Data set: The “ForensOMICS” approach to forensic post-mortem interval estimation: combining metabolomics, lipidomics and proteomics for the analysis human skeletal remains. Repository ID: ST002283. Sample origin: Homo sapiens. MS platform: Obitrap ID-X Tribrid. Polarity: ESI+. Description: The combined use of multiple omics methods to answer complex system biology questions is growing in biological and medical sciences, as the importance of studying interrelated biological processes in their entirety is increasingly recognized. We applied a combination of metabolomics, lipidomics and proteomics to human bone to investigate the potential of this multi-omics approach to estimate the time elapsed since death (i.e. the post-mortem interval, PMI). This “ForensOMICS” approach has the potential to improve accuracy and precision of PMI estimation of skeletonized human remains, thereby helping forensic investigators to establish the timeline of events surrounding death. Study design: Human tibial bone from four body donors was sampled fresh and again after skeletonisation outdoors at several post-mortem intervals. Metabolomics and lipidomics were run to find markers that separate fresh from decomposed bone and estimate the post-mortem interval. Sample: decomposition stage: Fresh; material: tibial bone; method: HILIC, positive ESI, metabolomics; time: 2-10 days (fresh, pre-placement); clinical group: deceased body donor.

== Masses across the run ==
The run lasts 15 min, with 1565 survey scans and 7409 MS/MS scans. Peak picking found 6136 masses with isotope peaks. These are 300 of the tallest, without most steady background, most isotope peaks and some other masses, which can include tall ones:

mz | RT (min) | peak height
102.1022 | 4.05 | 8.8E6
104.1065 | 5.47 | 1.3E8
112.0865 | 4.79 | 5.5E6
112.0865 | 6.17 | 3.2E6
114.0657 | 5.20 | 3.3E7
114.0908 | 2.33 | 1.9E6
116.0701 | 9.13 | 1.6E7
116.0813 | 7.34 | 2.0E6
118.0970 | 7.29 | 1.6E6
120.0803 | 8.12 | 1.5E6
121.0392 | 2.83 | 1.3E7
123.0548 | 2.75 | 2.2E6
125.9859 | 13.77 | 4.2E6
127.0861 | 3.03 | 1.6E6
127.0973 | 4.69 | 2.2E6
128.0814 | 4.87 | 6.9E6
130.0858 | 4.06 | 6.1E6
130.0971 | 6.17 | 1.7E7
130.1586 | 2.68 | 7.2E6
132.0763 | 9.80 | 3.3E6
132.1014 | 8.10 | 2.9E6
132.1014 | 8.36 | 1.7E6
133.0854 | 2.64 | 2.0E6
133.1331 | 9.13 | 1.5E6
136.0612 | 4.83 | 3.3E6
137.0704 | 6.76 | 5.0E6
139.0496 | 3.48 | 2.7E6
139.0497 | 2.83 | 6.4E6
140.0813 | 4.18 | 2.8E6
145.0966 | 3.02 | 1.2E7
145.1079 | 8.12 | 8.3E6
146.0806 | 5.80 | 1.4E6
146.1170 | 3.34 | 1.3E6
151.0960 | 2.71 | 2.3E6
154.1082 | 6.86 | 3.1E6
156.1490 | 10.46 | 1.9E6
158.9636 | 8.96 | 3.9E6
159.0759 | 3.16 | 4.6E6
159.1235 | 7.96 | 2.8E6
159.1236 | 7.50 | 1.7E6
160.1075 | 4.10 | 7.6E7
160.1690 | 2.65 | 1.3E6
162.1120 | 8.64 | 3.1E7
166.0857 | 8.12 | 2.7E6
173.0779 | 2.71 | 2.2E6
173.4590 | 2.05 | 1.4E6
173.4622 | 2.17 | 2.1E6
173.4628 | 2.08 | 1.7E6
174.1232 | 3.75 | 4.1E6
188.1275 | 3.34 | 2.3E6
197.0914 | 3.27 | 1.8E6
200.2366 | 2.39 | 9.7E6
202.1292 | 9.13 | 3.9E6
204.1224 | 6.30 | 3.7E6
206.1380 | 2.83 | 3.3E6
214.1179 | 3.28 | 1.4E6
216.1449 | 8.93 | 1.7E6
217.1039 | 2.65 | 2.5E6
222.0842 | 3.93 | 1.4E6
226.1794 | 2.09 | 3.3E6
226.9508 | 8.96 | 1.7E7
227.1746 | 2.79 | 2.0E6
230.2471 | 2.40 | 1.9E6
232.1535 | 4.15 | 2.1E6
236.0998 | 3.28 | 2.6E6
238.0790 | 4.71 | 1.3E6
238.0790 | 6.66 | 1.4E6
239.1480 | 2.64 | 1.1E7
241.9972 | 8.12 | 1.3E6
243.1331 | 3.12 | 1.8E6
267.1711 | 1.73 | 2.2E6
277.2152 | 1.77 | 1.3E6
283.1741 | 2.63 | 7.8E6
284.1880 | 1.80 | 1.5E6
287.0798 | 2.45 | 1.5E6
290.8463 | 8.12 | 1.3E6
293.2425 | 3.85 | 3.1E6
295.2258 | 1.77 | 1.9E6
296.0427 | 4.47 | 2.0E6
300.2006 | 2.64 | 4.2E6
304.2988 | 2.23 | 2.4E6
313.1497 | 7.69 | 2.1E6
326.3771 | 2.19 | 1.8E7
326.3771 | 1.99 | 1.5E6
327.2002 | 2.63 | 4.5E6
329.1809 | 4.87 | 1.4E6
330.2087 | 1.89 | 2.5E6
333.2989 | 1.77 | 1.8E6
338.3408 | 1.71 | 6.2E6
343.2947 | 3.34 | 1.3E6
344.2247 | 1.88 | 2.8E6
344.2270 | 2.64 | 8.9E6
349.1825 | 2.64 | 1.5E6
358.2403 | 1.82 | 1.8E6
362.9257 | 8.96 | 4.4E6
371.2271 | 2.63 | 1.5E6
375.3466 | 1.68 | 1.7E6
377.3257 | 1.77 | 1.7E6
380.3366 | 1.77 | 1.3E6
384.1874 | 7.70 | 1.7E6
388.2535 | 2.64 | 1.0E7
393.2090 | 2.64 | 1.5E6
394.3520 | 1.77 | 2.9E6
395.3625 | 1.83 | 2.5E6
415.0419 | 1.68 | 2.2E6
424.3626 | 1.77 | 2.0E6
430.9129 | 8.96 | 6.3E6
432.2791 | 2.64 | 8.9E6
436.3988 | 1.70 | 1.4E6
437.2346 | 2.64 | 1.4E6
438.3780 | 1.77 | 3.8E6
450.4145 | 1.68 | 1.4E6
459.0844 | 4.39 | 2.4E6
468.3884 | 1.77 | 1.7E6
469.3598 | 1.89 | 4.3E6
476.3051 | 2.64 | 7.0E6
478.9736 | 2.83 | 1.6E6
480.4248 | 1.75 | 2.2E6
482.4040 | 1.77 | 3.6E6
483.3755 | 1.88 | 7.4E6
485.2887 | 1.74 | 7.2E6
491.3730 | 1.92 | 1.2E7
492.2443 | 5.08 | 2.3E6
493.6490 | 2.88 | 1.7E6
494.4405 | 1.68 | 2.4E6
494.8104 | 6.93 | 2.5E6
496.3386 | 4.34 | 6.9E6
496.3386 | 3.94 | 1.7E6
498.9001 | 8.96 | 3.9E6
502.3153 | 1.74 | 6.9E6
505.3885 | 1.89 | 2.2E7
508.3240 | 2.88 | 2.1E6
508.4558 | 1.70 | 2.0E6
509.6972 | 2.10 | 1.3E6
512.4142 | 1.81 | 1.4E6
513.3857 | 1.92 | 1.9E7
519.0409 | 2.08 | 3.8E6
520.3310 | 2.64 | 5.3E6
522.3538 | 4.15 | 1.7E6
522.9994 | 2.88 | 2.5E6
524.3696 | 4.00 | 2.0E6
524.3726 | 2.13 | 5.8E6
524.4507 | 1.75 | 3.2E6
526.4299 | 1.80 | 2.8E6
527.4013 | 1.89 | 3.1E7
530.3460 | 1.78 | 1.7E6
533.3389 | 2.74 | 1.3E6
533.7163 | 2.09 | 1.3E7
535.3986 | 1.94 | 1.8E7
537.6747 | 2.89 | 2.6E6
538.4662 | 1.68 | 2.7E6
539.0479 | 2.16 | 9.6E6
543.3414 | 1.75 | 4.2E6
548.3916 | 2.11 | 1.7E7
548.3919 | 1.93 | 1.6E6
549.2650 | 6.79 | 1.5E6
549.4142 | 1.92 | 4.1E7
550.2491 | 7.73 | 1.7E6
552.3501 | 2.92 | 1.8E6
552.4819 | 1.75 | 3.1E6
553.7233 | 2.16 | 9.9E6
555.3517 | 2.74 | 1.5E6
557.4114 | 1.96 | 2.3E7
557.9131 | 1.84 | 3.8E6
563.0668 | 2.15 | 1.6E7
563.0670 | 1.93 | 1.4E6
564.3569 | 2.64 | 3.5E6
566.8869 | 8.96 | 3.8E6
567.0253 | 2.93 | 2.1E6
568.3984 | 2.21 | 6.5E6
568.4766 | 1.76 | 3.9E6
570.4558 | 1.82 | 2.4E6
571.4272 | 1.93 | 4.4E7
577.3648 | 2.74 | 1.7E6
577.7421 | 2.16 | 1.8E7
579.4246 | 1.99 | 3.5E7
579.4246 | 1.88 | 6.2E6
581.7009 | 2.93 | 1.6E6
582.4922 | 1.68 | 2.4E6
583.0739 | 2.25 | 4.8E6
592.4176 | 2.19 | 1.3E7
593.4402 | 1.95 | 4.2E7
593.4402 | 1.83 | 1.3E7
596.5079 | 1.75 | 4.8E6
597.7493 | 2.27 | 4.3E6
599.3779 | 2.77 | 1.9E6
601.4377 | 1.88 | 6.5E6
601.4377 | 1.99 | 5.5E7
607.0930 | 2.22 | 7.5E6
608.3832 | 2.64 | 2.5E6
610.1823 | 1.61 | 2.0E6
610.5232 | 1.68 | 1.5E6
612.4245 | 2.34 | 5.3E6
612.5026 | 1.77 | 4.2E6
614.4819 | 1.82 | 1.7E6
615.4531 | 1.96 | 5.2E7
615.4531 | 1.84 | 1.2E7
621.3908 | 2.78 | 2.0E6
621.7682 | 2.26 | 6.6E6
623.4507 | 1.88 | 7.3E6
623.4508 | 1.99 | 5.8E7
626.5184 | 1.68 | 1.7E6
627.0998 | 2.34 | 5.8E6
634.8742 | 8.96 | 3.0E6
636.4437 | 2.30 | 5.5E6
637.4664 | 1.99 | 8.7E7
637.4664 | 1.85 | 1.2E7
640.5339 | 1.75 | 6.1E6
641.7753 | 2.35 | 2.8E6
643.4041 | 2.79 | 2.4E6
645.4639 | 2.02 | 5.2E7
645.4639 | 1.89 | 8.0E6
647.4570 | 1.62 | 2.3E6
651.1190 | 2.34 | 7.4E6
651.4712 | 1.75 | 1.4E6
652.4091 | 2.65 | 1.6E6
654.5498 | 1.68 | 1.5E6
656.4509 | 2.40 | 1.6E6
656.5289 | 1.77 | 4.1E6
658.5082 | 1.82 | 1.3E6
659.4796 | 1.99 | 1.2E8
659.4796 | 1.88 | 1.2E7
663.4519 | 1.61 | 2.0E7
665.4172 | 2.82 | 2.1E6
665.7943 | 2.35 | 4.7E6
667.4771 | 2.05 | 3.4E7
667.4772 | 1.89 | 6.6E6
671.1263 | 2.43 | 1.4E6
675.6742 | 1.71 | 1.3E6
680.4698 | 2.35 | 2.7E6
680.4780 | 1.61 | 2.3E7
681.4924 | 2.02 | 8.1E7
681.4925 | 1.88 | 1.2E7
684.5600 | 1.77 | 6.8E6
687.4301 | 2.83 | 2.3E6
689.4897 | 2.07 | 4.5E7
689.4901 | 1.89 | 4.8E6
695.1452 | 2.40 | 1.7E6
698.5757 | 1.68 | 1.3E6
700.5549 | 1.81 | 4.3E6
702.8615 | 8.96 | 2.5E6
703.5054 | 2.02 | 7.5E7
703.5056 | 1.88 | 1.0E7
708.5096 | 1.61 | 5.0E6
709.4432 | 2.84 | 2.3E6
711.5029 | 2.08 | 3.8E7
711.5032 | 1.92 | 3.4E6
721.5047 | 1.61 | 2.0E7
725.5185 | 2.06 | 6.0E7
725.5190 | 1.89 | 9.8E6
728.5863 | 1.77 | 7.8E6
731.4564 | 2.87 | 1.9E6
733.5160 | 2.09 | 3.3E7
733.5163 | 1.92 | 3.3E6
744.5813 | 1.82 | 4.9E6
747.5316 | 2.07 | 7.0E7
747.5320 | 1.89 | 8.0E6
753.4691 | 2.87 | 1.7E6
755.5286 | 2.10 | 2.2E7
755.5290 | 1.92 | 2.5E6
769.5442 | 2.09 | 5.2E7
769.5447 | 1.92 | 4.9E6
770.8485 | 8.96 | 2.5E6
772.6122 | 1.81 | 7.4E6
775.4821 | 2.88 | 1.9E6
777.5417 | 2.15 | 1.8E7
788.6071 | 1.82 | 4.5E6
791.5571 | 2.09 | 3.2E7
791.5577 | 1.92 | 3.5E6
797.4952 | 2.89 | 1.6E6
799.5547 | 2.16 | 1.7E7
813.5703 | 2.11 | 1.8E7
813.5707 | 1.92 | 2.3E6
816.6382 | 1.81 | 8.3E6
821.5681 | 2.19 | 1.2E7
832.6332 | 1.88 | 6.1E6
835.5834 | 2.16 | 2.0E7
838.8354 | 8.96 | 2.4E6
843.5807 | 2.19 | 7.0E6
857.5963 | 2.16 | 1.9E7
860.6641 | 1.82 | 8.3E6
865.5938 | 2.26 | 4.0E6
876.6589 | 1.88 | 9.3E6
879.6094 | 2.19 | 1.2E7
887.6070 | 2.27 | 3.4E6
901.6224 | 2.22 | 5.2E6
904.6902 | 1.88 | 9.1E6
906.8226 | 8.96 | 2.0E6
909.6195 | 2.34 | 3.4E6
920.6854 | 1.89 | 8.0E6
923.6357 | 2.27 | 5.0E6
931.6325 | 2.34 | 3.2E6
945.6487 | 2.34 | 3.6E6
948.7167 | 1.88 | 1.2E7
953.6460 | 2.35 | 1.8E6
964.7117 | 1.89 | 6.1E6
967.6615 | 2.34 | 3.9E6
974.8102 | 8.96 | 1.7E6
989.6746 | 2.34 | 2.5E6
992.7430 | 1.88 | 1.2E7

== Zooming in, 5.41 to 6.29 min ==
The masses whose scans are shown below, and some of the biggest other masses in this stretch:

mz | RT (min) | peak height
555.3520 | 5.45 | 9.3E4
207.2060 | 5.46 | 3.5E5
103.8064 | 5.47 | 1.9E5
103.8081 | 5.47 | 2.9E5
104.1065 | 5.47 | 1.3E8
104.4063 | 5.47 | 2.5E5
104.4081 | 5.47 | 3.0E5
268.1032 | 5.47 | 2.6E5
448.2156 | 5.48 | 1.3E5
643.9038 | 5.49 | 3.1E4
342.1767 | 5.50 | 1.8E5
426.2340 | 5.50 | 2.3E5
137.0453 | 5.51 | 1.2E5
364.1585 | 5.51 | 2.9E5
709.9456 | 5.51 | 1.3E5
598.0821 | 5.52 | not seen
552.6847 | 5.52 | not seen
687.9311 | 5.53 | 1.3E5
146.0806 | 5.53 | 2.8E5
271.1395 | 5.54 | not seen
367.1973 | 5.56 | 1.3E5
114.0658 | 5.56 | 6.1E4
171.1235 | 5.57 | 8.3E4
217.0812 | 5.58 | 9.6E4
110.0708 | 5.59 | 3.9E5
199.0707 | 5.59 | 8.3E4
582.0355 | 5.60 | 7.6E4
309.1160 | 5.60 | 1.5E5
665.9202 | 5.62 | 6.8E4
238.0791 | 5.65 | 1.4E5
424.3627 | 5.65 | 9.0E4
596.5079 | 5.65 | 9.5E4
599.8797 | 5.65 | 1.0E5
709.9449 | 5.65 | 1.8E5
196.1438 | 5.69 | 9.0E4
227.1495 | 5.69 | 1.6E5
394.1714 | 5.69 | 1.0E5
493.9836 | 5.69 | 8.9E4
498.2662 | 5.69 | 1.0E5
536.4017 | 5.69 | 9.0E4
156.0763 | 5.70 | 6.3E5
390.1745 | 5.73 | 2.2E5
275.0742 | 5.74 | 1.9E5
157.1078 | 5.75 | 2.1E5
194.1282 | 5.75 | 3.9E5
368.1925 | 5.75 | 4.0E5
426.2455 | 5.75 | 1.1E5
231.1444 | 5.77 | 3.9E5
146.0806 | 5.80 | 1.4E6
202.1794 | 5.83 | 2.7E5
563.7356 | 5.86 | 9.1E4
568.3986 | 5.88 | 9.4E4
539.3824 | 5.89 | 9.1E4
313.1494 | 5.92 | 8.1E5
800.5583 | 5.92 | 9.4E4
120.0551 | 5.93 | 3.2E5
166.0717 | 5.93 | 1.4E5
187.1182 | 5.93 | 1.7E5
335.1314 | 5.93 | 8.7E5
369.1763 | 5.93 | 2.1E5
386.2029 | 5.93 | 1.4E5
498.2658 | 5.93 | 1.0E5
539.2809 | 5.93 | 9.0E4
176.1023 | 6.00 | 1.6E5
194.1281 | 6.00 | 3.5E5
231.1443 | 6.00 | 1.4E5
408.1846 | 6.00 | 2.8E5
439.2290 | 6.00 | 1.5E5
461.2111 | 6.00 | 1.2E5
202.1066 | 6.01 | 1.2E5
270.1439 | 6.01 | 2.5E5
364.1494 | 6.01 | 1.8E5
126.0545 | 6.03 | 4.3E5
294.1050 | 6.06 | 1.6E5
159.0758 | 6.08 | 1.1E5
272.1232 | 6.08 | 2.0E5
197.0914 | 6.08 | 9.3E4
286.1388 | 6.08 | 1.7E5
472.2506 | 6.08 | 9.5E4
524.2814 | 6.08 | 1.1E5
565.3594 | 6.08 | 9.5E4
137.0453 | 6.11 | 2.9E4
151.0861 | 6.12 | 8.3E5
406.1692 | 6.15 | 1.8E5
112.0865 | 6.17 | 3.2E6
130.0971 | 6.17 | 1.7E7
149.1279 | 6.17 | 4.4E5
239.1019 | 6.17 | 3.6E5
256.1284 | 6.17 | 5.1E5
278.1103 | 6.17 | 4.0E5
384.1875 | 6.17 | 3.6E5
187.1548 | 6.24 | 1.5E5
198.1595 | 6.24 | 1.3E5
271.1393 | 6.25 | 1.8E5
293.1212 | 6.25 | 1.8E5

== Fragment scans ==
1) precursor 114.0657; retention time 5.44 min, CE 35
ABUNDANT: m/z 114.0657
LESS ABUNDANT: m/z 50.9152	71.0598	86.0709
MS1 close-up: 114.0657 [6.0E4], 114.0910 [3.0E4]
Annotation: Ion C4H8N3O+, likely [M+H]+ of C4H7N3O; structure open. (p = 0.89).
Peak assignments: 114.0657 = C4H8N3O+ precursor; 86.0709 = C3H8N3+ (CO lost); 71.0598 = C3H7N2+ (HNCO lost)
Chance of each structure for C4H7N3O [M+H]+: 2-N-methyl-1,3-oxazole-2,4-diamine, CNc1nc(N)co1 (14%); Creatinine, CN1CC(=O)NC1=N (7%); 4-amino-2-methyl-1H-pyrazol-5-one, Cn1cc(N)c(=O)[nH]1 (4%); something else (75%)

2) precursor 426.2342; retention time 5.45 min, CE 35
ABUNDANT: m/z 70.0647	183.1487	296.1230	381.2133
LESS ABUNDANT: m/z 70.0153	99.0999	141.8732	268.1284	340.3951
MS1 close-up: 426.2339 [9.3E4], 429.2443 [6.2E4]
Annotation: Neutral losses: CH3NO to 381.2133.

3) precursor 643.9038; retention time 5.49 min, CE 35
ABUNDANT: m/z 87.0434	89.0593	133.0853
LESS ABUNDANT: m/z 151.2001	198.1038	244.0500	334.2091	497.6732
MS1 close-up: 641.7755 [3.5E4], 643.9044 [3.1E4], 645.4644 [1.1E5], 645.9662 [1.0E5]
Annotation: Unknown.

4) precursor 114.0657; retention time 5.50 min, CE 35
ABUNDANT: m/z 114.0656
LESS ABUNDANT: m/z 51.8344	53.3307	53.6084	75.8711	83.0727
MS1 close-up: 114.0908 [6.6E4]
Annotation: Ion formula C4H8N3O+; adduct and structure open. This scan alone may not settle the call.

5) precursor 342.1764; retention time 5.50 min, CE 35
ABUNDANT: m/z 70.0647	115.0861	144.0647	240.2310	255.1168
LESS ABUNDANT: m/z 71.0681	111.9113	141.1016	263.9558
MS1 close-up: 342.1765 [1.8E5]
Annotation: Not annotated.

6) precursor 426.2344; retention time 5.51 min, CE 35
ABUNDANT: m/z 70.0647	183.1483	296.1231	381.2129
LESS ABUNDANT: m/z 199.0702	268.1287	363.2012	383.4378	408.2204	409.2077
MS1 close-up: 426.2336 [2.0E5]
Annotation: Formula candidates: C22H33N3NaO4+ 0.18. Neutral losses: CH3NO to 381.2129.

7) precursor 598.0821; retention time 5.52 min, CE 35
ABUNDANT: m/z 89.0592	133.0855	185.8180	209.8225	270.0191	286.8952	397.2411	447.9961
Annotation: No confident match or formula.

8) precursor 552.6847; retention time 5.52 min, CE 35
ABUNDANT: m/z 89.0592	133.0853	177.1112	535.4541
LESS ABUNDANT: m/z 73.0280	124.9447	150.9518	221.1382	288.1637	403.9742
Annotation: Unknown.

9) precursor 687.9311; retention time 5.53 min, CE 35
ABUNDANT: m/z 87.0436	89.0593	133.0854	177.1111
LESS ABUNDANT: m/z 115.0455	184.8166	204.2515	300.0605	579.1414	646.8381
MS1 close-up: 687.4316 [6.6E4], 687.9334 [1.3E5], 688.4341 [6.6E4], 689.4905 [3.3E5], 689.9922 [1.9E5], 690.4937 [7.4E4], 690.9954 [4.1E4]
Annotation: No confident match or formula.

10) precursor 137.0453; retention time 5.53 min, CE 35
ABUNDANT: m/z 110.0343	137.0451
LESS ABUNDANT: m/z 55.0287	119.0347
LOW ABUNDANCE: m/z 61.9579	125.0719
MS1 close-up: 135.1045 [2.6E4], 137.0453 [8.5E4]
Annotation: [M+H]+ of C5H4N4O; a weak lead is Allopurinol, Oc1ncnc2n[nH]cc12 or something close to it. (p = 0.52).
Peak assignments: 137.0451 = C5H5N4O+ precursor; 119.0347 = C5H3N4+ (H2O lost); 110.0343 = C4H4N3O+ (HCN lost); 55.0287 = C2H3N2+ (C3H2N2O lost)
Chance of each structure for C5H4N4O [M+H]+: Allopurinol, Oc1ncnc2n[nH]cc12 (48%); Hypoxanthine, Oc1ncnc2nc[nH]c12 (15%); something else (37%)

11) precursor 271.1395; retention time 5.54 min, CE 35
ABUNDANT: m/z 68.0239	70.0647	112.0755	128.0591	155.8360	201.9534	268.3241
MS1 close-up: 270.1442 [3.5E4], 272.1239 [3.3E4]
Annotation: Ion formula probably C11H19N4O4+. This scan alone may not settle the call.

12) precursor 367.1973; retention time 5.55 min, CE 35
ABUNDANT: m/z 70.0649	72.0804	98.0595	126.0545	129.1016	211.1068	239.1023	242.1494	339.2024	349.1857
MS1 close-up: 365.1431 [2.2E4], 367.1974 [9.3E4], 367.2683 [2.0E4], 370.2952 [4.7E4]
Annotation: Ion C17H27N4O5+, likely [M+H]+ of C17H26N4O5; structure open. (p = 0.86).
Peak assignments: 349.1857 = C17H25N4O4+ (H2O lost); 242.1494 = C11H20N3O3+; 239.1023 = C11H15N2O4+; 211.1068 = C10H15N2O3+; 129.1016 = C6H13N2O+; 126.0545 = C6H8NO2+; 98.0595 = C5H8NO+; 72.0804 = C4H10N+; 70.0649 = C4H8N+
Chance of each structure for C17H26N4O5 [M+H]+: O=CN1CCCC1C(=O)N1CC(O)CC1C(=O)NCC(=O)N1CCCC1 (in silico) (19%); something else (81%)

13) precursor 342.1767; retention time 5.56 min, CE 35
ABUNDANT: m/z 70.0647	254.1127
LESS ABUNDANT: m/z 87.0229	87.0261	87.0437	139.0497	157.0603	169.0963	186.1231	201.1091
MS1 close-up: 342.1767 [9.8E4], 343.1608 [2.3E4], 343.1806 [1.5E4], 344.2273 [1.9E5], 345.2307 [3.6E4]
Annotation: Not annotated.

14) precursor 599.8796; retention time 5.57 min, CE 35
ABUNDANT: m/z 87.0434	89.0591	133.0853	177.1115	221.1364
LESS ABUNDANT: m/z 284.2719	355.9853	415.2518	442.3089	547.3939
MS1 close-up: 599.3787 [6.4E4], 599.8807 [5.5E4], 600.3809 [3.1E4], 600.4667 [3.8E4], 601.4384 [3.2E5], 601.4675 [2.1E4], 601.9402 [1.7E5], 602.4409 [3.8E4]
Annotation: No annotation. The spectrum may be mixed.

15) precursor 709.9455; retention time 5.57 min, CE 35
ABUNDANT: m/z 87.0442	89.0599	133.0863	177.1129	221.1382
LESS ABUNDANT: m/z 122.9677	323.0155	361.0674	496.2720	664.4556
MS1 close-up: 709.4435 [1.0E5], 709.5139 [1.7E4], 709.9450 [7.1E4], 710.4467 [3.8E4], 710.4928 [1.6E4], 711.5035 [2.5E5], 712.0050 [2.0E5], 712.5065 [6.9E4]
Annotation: Unassigned. The spectrum may be mixed.

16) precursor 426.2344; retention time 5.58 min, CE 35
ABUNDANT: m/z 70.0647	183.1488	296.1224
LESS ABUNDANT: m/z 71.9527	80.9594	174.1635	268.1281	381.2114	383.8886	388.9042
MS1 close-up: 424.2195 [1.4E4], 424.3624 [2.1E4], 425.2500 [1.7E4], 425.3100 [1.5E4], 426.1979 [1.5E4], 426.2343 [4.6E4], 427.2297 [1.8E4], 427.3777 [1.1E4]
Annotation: Neutral losses: CH3NO to 381.2114.

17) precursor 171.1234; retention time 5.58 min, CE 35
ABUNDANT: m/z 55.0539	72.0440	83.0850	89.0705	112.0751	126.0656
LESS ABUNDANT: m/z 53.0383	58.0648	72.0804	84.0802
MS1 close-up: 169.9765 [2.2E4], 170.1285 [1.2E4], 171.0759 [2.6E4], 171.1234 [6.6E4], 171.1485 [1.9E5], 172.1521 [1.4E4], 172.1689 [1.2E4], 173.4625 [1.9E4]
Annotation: Ion C7H15N4O+, likely [M+H]+ of C7H14N4O; structure open. (p = 0.87) The spectrum may be mixed.
Peak assignments: 126.0656 = C5H8N3O+ (C2H7N lost); 112.0751 = C6H10NO+ (CH5N3 lost); 89.0705 = C3H9N2O+ (C4H6N2 lost); 84.0802 = C5H10N+ (C2H5N3O lost); 72.0804 = C4H10N+ (C3H5N3O lost); 72.0440 = C3H6NO+ (C4H9N3 lost); 58.0648 = C3H8N+; 55.0539 = C4H7+; 53.0383 = C4H5+

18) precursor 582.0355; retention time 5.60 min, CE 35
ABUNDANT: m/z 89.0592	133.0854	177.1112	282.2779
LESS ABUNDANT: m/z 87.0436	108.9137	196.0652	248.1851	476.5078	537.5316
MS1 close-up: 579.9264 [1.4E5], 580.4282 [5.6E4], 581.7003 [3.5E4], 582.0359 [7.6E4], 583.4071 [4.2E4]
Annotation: Unassigned.

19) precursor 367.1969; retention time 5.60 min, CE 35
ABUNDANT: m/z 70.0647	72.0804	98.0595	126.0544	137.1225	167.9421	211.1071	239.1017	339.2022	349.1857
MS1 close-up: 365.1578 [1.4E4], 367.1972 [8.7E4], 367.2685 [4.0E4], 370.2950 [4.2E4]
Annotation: Ion C17H27N4O5+, likely [M+H]+ of C17H26N4O5; structure open. (p = 0.86).
Peak assignments: 349.1857 = C17H25N4O4+ (H2O lost); 339.2022 = C16H27N4O4+ (CO lost); 239.1017 = C11H15N2O4+; 211.1071 = C10H15N2O3+; 126.0544 = C6H8NO2+; 98.0595 = C5H8NO+; 72.0804 = C4H10N+; 70.0647 = C4H8N+
Chance of each structure for C17H26N4O5 [M+H]+: O=CN1CCCC1C(=O)N1CC(O)CC1C(=O)NCC(=O)N1CCCC1 (in silico) (19%); something else (81%)

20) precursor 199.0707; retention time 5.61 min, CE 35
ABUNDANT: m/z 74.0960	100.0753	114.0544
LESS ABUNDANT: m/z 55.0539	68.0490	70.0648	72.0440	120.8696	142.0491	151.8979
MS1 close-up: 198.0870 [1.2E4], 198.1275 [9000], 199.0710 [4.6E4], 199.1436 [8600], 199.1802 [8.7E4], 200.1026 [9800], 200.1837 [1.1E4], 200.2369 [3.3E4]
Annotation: Ion formula C8H11N2O4+; adduct and structure open. This scan alone may not settle the call. (p = 0.97) The spectrum may be mixed.
Peak assignments: 142.0491 = C6H8NO3+ (C2H3NO lost); 114.0544 = C5H8NO2+ (C3H3NO2 lost); 100.0753 = C5H10NO+ (C3HNO3 lost); 72.0440 = C3H6NO+; 70.0648 = C4H8N+; 68.0490 = C4H6N+; 55.0539 = C4H7+

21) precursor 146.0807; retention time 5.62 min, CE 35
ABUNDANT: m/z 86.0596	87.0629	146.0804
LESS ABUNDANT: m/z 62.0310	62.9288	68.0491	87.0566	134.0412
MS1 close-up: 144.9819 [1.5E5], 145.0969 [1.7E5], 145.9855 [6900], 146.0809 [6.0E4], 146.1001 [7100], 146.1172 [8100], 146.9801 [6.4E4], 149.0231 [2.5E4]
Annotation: Ion C6H12NO3+, likely [M+H]+ of C6H11NO3; structure open. This scan alone may not settle the call. (p = 0.89).
Peak assignments: 146.0804 = C6H12NO3+ precursor; 86.0596 = C4H8NO+ (C2H4O2 lost); 68.0491 = C4H6N+ (C2H6O3 lost)

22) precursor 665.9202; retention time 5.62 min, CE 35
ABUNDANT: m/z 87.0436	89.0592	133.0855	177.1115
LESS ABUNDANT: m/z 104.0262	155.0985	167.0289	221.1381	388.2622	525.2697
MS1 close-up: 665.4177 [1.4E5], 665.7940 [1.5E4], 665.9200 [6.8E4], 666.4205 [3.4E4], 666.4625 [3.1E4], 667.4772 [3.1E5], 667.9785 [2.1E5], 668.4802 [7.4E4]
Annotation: Not annotated. The spectrum may be mixed.

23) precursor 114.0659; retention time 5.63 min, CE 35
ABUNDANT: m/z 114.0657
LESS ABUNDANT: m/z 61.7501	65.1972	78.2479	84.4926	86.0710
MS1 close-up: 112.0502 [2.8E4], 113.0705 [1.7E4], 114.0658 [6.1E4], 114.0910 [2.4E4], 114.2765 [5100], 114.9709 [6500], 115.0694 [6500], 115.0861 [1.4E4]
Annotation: Ion formula C4H8N3O+; adduct and structure open. This scan alone may not settle the call.

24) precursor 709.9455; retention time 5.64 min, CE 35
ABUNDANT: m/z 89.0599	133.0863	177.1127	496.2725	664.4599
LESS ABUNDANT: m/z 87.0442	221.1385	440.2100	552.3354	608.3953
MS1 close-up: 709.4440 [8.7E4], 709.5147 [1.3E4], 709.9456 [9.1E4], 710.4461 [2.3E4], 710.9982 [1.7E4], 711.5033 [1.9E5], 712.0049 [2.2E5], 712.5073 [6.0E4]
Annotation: Not annotated. The spectrum may be mixed.

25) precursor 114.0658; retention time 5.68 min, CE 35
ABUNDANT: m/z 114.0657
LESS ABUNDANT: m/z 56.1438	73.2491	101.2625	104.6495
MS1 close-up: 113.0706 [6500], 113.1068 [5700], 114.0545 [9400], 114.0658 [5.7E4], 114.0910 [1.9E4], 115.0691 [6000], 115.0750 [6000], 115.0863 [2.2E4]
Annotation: Ion formula probably C4H8N3O+. This scan alone may not settle the call.

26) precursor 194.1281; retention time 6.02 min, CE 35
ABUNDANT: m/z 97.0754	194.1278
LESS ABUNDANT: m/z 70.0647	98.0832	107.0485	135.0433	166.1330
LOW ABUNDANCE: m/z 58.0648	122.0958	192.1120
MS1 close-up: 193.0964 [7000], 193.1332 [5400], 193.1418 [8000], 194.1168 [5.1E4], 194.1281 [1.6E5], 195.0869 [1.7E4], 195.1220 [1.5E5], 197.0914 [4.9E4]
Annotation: Ion formula C10H16N3O+; adduct and structure open. (p = 0.95).
Peak assignments: 194.1278 = C10H16N3O+ precursor; 166.1330 = C9H16N3+ (CO lost); 122.0958 = C8H12N+ (C2H4N2O lost); 107.0485 = C7H7O+ (C3H9N3 lost); 97.0754 = C5H9N2+ (C5H7NO lost); 70.0647 = C4H8N+; 58.0648 = C3H8N+

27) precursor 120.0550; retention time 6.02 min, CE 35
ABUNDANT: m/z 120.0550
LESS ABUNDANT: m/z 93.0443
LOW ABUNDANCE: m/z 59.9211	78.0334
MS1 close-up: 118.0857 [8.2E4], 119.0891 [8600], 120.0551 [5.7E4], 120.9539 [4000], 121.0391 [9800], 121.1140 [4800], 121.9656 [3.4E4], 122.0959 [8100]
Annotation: Ion C6H6N3+, likely [M+H]+ of C6H5N3; structure open. (p = 0.91).
Peak assignments: 120.0550 = C6H6N3+ precursor; 93.0443 = C5H5N2+ (HCN lost); 78.0334 = C5H4N+ (CH2N2 lost)

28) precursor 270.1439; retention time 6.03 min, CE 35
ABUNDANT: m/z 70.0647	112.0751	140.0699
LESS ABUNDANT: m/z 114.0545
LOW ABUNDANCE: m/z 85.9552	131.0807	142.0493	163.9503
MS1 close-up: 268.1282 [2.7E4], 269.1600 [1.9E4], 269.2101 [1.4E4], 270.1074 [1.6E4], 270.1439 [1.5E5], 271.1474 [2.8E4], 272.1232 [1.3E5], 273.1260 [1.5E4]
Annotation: Ion formula C12H20N3O4+; adduct and structure open. (p = 0.97).
Peak assignments: 140.0699 = C7H10NO2+; 131.0807 = C5H11N2O2+; 114.0545 = C5H8NO2+; 112.0751 = C6H10NO+; 70.0647 = C4H8N+

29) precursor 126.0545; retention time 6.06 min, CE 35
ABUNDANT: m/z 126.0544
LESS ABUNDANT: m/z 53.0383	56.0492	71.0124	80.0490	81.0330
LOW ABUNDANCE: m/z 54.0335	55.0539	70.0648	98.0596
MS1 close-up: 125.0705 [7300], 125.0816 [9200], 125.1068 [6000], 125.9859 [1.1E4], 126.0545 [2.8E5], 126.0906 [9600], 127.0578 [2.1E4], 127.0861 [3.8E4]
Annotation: Ion formula C6H8NO2+; adduct and structure open. Possibly formed in the source. (p = 1.00).
Peak assignments: 126.0544 = C6H8NO2+ precursor; 98.0596 = C5H8NO+ (CO lost); 81.0330 = C5H5O+ (CH3NO lost); 80.0490 = C5H6N+ (CH2O2 lost); 71.0124 = C3H3O2+ (C3H5N lost); 70.0648 = C4H8N+ (C2O2 lost); 56.0492 = C3H6N+ (C3H2O2 lost); 55.0539 = C4H7+ (C2HNO2 lost); 54.0335 = C3H4N+ (C3H4O2 lost); 53.0383 = C4H5+ (C2H3NO2 lost)

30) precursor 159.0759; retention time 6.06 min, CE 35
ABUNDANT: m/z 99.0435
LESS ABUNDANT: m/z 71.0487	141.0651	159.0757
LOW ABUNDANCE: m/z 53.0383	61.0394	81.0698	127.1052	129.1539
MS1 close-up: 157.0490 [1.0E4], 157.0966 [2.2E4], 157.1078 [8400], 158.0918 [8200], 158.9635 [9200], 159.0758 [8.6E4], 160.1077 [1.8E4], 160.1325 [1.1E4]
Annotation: Ion formula C6H11N2O3+; adduct and structure open. (p = 1.00).
Peak assignments: 159.0757 = C6H11N2O3+ precursor; 141.0651 = C6H9N2O2+ (H2O lost); 99.0435 = C5H7O2+ (CH4N2O lost); 71.0487 = C4H7O+ (C2H4N2O2 lost); 53.0383 = C4H5+

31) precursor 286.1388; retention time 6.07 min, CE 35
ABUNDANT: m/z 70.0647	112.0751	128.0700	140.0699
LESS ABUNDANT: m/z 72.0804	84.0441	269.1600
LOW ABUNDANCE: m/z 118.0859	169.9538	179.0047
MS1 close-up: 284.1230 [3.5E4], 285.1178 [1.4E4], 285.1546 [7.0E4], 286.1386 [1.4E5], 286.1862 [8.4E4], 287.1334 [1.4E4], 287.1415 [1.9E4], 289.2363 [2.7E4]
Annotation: Ion C12H20N3O5+, likely [M+H]+ of C12H19N3O5; structure open. (p = 0.96). Class: Carboxylic acids and derivatives.
Peak assignments: 140.0699 = C7H10NO2+; 128.0700 = C6H10NO2+; 118.0859 = C5H12NO2+; 112.0751 = C6H10NO+; 84.0441 = C4H6NO+; 72.0804 = C4H10N+; 70.0647 = C4H8N+
Chance of each structure for C12H19N3O5 [M+H]+: CC(=O)N1CCCC1C(=O)NC(CCC(N)=O)C(=O)O (in silico) (15%); something else (85%)

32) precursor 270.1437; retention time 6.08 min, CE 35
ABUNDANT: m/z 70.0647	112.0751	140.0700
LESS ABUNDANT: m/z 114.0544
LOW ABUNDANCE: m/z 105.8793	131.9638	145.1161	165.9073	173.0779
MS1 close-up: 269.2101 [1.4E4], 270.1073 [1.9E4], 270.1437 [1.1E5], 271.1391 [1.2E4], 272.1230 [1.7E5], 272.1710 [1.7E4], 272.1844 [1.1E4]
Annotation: Ion formula C12H20N3O4+; adduct and structure open. (p = 0.97). Class: Carboxylic acids and derivatives.
Peak assignments: 140.0700 = C7H10NO2+; 114.0544 = C5H8NO2+; 112.0751 = C6H10NO+; 70.0647 = C4H8N+

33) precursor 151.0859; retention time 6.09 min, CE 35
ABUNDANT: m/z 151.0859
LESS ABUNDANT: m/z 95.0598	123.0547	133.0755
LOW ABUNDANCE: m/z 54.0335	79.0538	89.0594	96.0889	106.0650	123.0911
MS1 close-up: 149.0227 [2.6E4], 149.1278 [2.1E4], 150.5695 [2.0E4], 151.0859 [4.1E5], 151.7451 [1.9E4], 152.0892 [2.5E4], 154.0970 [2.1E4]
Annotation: Ion formula C8H11N2O+; adduct and structure open. (p = 1.00).
Peak assignments: 151.0859 = C8H11N2O+ precursor; 133.0755 = C8H9N2+ (H2O lost); 123.0911 = C7H11N2+ (CO lost); 123.0547 = C6H7N2O+ (C2H4 lost); 106.0650 = C7H8N+ (CH3NO lost); 95.0598 = C5H7N2+ (C3H4O lost); 79.0538 = C6H7+ (C2H4N2O lost); 54.0335 = C3H4N+ (C5H7NO lost)

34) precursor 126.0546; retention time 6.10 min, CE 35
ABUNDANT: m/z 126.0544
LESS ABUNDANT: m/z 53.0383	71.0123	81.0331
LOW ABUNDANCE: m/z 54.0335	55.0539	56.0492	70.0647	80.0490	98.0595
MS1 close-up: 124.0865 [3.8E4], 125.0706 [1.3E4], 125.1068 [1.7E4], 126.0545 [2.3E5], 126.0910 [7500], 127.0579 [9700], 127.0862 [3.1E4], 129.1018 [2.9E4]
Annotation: Ion formula C6H8NO2+; adduct and structure open. Possibly formed in the source. (p = 1.00).
Peak assignments: 126.0544 = C6H8NO2+ precursor; 98.0595 = C5H8NO+ (CO lost); 81.0331 = C5H5O+ (CH3NO lost); 80.0490 = C5H6N+ (CH2O2 lost); 71.0123 = C3H3O2+ (C3H5N lost); 70.0647 = C4H8N+ (C2O2 lost); 56.0492 = C3H6N+ (C3H2O2 lost); 55.0539 = C4H7+ (C2HNO2 lost); 54.0335 = C3H4N+ (C3H4O2 lost); 53.0383 = C4H5+ (C2H3NO2 lost)

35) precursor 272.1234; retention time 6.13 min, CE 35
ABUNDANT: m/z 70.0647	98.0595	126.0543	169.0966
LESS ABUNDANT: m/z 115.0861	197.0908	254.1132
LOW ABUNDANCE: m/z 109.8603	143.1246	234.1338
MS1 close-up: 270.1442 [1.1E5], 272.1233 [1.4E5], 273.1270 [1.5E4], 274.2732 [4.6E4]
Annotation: Ion C11H18N3O5+, likely [M+H]+ of C11H17N3O5; structure open. (p = 0.96).
Peak assignments: 254.1132 = C11H16N3O4+ (H2O lost); 197.0908 = C9H13N2O3+ (C2H5NO2 lost); 169.0966 = C8H13N2O2+; 126.0543 = C6H8NO2+; 115.0861 = C5H11N2O+; 98.0595 = C5H8NO+; 70.0647 = C4H8N+
Chance of each structure for C11H17N3O5 [M+H]+: CC(NC(=O)C1CCCN1C=O)C(=O)NCC(=O)O (in silico) (21%); something else (79%)

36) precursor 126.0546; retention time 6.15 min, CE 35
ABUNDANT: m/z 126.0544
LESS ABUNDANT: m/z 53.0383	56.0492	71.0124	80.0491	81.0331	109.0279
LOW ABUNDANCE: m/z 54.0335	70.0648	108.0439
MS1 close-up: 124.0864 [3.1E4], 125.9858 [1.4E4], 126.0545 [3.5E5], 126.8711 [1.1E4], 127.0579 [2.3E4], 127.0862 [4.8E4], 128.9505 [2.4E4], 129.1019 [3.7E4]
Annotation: Ion formula C6H8NO2+; adduct and structure open. Possibly formed in the source. (p = 1.00).
Peak assignments: 126.0544 = C6H8NO2+ precursor; 109.0279 = C6H5O2+ (NH3 lost); 108.0439 = C6H6NO+ (H2O lost); 81.0331 = C5H5O+ (CH3NO lost); 80.0491 = C5H6N+ (CH2O2 lost); 71.0124 = C3H3O2+ (C3H5N lost); 70.0648 = C4H8N+ (C2O2 lost); 56.0492 = C3H6N+ (C3H2O2 lost); 54.0335 = C3H4N+ (C3H4O2 lost); 53.0383 = C4H5+ (C2H3NO2 lost)

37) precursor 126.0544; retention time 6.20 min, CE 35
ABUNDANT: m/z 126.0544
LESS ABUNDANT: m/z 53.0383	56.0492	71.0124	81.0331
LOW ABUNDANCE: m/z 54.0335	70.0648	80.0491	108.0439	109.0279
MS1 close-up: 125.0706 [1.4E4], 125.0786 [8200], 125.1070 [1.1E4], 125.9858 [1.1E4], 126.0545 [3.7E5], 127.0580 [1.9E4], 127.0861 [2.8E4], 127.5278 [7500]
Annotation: Ion formula C6H8NO2+; adduct and structure open. Possibly formed in the source. (p = 1.00).
Peak assignments: 126.0544 = C6H8NO2+ precursor; 109.0279 = C6H5O2+ (NH3 lost); 108.0439 = C6H6NO+ (H2O lost); 81.0331 = C5H5O+ (CH3NO lost); 80.0491 = C5H6N+ (CH2O2 lost); 71.0124 = C3H3O2+ (C3H5N lost); 70.0648 = C4H8N+ (C2O2 lost); 56.0492 = C3H6N+ (C3H2O2 lost); 54.0335 = C3H4N+ (C3H4O2 lost); 53.0383 = C4H5+ (C2H3NO2 lost)

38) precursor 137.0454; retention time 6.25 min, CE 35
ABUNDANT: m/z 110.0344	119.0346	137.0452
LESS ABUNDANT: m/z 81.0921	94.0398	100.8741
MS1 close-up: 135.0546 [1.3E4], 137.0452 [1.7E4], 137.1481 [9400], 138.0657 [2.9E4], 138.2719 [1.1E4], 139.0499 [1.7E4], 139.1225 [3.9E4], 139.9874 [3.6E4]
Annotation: Ion C5H5N4O+, likely [M+H]+ of C5H4N4O; structure open. (p = 0.92).
Peak assignments: 137.0452 = C5H5N4O+ precursor; 119.0346 = C5H3N4+ (H2O lost); 110.0344 = C4H4N3O+ (HCN lost); 94.0398 = C4H4N3+ (HNCO lost)
Chance of each structure for C5H4N4O [M+H]+: Hypoxanthine, Oc1ncnc2nc[nH]c12 (37%); 3-hydroxyimidazo[4,5-d]pyridazine, On1cnc2cnncc21 (17%); Allopurinol, Oc1ncnc2n[nH]cc12 (9%); something else (37%)

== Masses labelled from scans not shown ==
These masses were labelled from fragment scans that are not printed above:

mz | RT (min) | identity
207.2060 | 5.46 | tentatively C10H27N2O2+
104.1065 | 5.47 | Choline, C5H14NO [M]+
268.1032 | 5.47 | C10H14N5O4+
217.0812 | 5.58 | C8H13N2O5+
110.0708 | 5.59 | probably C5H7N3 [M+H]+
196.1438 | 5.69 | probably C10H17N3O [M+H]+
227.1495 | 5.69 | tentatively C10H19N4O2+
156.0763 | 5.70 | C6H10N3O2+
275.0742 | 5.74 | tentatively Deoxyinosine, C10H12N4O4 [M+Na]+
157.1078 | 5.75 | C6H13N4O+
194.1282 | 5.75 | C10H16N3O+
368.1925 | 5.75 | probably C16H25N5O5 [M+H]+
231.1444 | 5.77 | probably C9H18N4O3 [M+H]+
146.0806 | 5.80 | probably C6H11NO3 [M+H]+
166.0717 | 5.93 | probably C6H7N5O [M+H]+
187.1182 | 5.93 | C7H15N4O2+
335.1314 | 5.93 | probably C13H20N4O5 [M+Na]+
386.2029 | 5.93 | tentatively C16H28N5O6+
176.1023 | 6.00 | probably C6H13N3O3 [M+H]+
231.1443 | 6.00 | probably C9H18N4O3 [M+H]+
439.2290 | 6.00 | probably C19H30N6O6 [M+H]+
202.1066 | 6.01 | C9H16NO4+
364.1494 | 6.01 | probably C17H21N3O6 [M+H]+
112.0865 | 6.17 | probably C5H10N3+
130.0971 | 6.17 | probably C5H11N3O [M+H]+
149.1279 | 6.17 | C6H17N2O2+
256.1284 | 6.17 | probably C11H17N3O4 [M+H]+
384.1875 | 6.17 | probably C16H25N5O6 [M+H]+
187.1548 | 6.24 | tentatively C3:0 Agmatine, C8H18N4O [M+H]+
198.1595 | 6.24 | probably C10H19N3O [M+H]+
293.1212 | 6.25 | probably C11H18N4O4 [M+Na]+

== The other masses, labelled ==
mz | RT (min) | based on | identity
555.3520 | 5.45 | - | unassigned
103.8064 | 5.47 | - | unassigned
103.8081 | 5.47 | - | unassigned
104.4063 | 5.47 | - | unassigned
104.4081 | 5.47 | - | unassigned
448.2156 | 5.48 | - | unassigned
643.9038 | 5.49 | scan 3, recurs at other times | unassigned (perhaps background, or a peak's tail)
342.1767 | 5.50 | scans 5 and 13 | unassigned
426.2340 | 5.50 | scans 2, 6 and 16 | unassigned
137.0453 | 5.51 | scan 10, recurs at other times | tentatively Allopurinol or an isomer, C5H4N4O [M+H]+ (perhaps background, or a peak's tail)
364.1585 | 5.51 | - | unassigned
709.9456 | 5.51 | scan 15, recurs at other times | unassigned (perhaps background, or a peak's tail)
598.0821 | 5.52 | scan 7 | unassigned
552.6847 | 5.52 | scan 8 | unassigned
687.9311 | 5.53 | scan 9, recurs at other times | unassigned (perhaps background, or a peak's tail)
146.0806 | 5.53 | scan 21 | probably C6H11NO3 [M+H]+
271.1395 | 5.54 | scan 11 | tentatively C11H19N4O4+ (not in the survey scan, so doubtful)
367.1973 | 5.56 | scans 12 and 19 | probably C17H26N4O5 [M+H]+
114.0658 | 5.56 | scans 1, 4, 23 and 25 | probably C4H7N3O [M+H]+
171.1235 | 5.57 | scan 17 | probably C7H14N4O [M+H]+ (the spectrum may be mixed)
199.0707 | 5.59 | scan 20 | probably C8H11N2O4+ (the spectrum may be mixed)
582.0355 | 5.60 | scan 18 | unassigned
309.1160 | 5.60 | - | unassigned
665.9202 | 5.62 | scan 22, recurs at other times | unassigned (perhaps background, or a peak's tail)
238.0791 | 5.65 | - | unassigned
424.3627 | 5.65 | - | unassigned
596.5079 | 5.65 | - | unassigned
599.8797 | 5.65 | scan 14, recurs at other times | unassigned (perhaps background, or a peak's tail)
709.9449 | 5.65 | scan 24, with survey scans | probably an isotope peak of 709.4435
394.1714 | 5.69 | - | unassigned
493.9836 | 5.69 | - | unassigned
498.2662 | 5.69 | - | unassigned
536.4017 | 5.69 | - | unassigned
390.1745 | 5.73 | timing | probably [M+Na]+ of the molecule that gives 368.1925 (C16H25N5O5)
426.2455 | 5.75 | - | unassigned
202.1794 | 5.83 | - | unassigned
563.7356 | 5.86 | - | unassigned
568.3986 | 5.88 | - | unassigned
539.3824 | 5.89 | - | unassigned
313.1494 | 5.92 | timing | probably [M+H]+ of the molecule that gives 335.1314 (C13H20N4O5)
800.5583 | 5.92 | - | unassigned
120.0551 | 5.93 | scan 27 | probably C6H5N3 [M+H]+
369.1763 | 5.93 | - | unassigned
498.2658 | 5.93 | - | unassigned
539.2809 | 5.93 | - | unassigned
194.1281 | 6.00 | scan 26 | C10H16N3O+
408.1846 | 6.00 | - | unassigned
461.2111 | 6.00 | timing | probably [M+Na]+ of the molecule that gives 439.2290 (C19H30N6O6)
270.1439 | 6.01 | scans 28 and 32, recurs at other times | C12H20N3O4+ (perhaps background, or a peak's tail)
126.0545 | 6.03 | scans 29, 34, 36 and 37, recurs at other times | C6H8NO2+ (perhaps background, or a peak's tail)
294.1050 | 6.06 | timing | probably [M+Na]+ of the molecule that gives 272.1232 (C11H17N3O5)
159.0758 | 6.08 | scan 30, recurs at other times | C6H11N2O3+ (perhaps background, or a peak's tail)
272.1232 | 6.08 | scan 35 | probably C11H17N3O5 [M+H]+
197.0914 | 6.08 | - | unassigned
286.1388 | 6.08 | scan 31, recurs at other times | probably C12H19N3O5 [M+H]+ (perhaps background, or a peak's tail)
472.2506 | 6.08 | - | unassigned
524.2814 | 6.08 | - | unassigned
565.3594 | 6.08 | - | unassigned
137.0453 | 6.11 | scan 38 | probably C5H4N4O [M+H]+
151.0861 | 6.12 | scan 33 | C8H11N2O+
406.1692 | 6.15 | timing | probably [M+Na]+ of the molecule that gives 384.1875 (C16H25N5O6)
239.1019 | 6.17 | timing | probably [M+H-NH3]+ of the molecule that gives 256.1284 (C11H17N3O4)
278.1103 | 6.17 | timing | probably [M+Na]+ of the molecule that gives 256.1284 (C11H17N3O4)
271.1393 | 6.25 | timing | probably [M+H]+ of the molecule that gives 293.1212 (C11H18N4O4)

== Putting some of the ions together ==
- At 5.75 min, 2 masses probably come from one molecule, C16H25N5O5: 368.1925 [M+H]+ and 390.1745 [M+Na]+.
- At 5.93 min, 2 masses probably come from one molecule, C13H20N4O5: 335.1314 [M+Na]+ and 313.1494 [M+H]+.
- At 6.00 min, 2 masses probably come from one molecule, C19H30N6O6: 439.2290 [M+H]+ and 461.2111 [M+Na]+.
- At 6.08 min, 2 masses probably come from one molecule, C11H17N3O5: 272.1232 [M+H]+ and 294.1050 [M+Na]+.
- At 6.17 min, 3 masses probably come from one molecule, C11H17N3O4: 256.1284 [M+H]+, 278.1103 [M+Na]+ and 239.1019 [M+H-NH3]+.
- At 6.17 min, 2 masses probably come from one molecule, C16H25N5O6: 384.1875 [M+H]+ and 406.1692 [M+Na]+.
- At 6.25 min, 2 masses probably come from one molecule, C11H18N4O4: 293.1212 [M+Na]+ and 271.1393 [M+H]+.